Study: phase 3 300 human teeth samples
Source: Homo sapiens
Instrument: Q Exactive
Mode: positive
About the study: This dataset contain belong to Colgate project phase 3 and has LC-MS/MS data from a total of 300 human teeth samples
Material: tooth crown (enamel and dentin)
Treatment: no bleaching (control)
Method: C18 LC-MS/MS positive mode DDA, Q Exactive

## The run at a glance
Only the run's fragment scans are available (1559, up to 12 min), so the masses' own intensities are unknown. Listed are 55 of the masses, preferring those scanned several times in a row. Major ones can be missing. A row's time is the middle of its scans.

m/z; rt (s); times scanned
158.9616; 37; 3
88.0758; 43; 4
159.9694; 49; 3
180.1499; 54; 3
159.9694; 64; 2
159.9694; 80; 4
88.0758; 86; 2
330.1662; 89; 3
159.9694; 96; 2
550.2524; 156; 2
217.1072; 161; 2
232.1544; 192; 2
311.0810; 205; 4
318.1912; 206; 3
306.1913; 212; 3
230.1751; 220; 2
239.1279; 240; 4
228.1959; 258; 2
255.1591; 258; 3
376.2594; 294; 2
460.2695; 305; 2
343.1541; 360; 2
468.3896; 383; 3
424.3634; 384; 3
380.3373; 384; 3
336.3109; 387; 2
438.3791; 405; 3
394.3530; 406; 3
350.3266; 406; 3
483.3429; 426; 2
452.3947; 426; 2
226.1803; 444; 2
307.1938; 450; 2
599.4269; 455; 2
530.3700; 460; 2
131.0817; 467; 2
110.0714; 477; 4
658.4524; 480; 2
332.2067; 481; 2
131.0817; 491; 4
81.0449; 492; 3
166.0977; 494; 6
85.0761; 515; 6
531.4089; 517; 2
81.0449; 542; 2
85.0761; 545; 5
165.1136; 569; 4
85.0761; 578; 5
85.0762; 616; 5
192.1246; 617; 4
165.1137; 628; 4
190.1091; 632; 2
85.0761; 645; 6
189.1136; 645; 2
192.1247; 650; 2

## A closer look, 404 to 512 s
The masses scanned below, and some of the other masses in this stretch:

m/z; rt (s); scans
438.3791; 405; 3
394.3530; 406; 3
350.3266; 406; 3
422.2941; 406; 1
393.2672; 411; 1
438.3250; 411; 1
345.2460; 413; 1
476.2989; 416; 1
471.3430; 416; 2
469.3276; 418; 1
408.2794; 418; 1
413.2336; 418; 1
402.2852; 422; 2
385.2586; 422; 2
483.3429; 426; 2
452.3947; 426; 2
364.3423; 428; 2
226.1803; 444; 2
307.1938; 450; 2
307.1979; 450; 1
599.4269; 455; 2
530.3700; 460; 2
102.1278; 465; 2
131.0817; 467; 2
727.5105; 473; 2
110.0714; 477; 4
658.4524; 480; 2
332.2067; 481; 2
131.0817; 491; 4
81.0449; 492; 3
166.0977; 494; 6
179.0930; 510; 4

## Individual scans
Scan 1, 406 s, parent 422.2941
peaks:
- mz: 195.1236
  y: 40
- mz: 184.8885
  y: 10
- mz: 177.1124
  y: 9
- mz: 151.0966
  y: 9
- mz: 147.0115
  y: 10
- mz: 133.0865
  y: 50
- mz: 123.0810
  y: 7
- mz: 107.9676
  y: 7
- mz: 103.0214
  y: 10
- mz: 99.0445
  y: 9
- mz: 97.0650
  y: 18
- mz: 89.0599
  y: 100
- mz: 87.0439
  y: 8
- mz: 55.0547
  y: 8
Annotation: Ranked ion formulas (unconfirmed): C21H44NO5S+, score 0.60. If C21H44NO5S+: fragment formulas: 195.1236 C8H19O5+, 151.0966 C6H15O4+, 147.0115 C5H7O3S+, 123.0810 C8H11O+, 103.0214 C4H7OS+, 99.0445 C5H7O2+, 97.0650 C6H9O+, 87.0439 C4H7O2+, 55.0547 C4H7+.

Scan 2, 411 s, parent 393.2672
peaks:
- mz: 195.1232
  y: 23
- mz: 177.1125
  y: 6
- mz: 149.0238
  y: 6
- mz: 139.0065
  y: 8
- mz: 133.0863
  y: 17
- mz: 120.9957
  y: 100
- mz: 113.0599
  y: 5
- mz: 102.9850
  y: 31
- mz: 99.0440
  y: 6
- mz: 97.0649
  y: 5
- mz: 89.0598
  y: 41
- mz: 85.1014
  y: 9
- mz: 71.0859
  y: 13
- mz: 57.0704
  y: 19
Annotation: Ion formula probably C20H41O5S+.
Assigned peaks:
- 195.1232 C8H19O5+
- 139.0065 C3H7O4S+
- 120.9957 C3H5O3S+
- 113.0599 C6H9O2+
- 102.9850 C3H3O2S+
- 99.0440 C5H7O2+
- 97.0649 C6H9O+
- 85.1014 C6H13+
- 71.0859 C5H11+
- 57.0704 C4H9+

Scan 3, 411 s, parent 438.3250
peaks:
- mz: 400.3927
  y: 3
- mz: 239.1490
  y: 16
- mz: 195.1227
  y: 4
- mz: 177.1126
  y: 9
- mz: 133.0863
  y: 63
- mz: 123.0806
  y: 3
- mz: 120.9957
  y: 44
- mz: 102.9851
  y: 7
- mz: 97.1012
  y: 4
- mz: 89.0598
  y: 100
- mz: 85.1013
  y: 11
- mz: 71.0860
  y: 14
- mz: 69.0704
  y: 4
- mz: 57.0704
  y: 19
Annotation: Ranked ion formulas (unconfirmed): C22H48NO5S+, score 0.26. By mass alone: 133.0863 C6H13O3+, 89.0598 C4H9O2+, 85.1013 C6H13+, 71.0860 C5H11+, 57.0704 C4H9+. Often a marker: 133.0863 (polyethylene glycol unit), 89.0598 (polyethylene glycol unit); isomers are possible.

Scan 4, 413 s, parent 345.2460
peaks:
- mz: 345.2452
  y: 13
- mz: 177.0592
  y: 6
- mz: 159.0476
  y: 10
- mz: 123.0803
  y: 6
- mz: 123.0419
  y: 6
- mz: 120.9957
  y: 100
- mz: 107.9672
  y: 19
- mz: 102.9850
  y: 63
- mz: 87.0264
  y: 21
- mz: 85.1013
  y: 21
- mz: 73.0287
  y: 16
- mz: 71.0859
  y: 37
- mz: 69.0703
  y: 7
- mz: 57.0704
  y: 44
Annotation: Ion formula probably C19H37O3S+.
Assigned peaks:
- 345.2452 C19H37O3S+ precursor
- 177.0592 C7H13O3S+
- 159.0476 C7H11O2S+
- 123.0803 C8H11O+
- 120.9957 C3H5O3S+
- 102.9850 C3H3O2S+
- 87.0264 C4H7S+
- 85.1013 C6H13+
- 73.0287 C3H5O2+
- 71.0859 C5H11+
- 69.0703 C5H9+
- 57.0704 C4H9+

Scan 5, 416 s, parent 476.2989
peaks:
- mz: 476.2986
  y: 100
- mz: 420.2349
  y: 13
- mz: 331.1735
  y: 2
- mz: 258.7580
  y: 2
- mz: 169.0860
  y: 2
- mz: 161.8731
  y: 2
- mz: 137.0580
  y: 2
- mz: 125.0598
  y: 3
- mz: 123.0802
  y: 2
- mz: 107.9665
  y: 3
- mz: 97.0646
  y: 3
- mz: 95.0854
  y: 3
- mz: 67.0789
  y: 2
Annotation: Ion formula probably C25H43NNaO6+.

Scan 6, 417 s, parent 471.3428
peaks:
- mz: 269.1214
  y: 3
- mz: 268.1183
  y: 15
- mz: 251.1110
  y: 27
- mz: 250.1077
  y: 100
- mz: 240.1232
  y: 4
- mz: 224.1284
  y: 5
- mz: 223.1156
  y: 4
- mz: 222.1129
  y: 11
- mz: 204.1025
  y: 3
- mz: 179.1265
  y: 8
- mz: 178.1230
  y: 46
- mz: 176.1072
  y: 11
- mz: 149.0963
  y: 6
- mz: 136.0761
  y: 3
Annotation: Ion formula probably C25H47N2O6+. This ion alone may not settle the call.
Assigned peaks:
- 250.1077 C13H16NO4+
- 224.1284 C12H18NO3+
- 222.1129 C12H16NO3+
- 178.1230 C11H16NO+
- 176.1072 C11H14NO+
- 149.0963 C10H13O+

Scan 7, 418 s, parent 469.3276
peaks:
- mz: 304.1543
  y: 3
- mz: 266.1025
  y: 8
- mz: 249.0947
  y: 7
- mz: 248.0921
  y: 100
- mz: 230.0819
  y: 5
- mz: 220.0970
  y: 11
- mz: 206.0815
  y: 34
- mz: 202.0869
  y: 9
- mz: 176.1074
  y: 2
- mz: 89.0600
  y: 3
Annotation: C25H45N2O6+; most likely C25H41NO6 as [M+NH4]+. No structure assigned.
Assigned peaks:
- 248.0921 C13H14NO4+
- 230.0819 C13H12NO3+
- 220.0970 C12H14NO3+
- 206.0815 C11H12NO3+
- 202.0869 C12H12NO2+

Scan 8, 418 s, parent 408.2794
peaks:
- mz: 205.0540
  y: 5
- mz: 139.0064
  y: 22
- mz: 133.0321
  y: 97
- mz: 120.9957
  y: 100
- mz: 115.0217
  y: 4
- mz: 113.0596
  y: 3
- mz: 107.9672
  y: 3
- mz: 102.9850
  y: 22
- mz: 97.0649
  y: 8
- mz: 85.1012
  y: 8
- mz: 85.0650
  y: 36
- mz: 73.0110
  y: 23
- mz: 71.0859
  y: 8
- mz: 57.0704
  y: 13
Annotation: By mass alone: 97.0649 C6H9O+, 85.1012 C6H13+, 85.0650 C5H9O+, 71.0859 C5H11+, 57.0704 C4H9+.

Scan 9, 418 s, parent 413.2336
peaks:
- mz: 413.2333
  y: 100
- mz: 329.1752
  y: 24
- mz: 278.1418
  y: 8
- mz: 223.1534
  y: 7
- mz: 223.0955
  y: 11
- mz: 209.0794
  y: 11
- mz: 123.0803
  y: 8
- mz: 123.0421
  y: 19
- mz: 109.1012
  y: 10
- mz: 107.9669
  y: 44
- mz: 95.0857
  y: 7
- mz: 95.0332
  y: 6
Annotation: By mass alone: 123.0803 C8H11O+, 109.1012 C8H13+, 95.0857 C7H11+.

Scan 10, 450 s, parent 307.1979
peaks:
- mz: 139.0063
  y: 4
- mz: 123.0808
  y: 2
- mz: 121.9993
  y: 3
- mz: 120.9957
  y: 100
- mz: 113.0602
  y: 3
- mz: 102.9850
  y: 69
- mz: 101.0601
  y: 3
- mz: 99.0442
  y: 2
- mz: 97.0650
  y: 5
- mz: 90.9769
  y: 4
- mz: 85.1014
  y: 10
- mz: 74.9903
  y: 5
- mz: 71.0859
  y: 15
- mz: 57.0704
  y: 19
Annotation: By mass alone: 97.0650 C6H9O+, 85.1014 C6H13+, 71.0859 C5H11+, 57.0704 C4H9+.

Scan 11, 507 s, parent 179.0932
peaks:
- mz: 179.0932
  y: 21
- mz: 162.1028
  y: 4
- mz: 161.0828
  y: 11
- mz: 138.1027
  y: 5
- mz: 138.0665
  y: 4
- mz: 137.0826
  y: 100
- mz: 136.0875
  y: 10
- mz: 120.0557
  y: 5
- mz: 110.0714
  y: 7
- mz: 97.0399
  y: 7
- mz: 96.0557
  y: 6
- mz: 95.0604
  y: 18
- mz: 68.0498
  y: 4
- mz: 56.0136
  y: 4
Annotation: C8H11N4O+; most likely C8H10N4O as [M+H]+. No structure assigned.
Structure candidates for C8H10N4O [M+H]+, most likely first:
- N-[(Z)-1-pyrazin-2-ylethylideneamino]acetamide, CC(=O)NN=C(C)c1cnccn1 (0.11)
- something else (0.89)
Assigned peaks:
- 179.0932 C8H11N4O+ precursor
- 161.0828 C8H9N4+
- 138.0665 C6H8N3O+
- 137.0826 C6H9N4+
- 136.0875 C7H10N3+
- 120.0557 C6H6N3+
- 110.0714 C5H8N3+
- 97.0399 C4H5N2O+
- 96.0557 C4H6N3+
- 95.0604 C5H7N2+
- 68.0498 C4H6N+
- 56.0136 C2H2NO+

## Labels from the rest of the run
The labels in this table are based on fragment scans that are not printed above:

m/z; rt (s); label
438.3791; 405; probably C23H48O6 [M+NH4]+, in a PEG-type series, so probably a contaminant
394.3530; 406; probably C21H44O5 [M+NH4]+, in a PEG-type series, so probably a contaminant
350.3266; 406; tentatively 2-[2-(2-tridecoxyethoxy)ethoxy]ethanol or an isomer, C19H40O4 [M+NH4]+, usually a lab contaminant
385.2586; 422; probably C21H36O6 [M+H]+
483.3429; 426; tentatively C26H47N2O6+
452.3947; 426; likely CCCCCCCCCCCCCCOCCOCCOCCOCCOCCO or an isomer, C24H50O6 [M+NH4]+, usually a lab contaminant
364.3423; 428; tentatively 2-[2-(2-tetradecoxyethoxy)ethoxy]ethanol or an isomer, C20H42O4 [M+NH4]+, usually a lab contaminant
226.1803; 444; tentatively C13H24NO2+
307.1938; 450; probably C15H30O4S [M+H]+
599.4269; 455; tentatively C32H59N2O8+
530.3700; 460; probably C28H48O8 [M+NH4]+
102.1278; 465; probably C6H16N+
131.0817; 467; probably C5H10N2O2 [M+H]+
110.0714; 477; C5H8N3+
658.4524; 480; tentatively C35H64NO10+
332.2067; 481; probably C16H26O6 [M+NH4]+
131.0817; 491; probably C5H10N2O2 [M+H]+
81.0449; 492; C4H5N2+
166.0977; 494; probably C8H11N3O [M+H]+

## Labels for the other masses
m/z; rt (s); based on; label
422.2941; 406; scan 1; unknown
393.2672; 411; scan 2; tentatively C20H41O5S+
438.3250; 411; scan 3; unknown
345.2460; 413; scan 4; tentatively C19H37O3S+
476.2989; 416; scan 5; tentatively C25H43NNaO6+
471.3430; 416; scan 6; tentatively C25H47N2O6+
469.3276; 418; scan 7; probably C25H41NO6 [M+NH4]+
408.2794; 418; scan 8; unknown
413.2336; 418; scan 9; unknown
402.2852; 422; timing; probably [M+NH4]+ of the molecule that gives 385.2586 (C21H36O6)
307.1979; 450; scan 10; unknown
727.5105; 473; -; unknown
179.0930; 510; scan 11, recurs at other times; probably C8H10N4O [M+H]+ (perhaps background, or a peak's tail)

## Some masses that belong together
- At 422 s, 2 masses probably come from one molecule, C21H36O6: 385.2586 [M+H]+ and 402.2852 [M+NH4]+.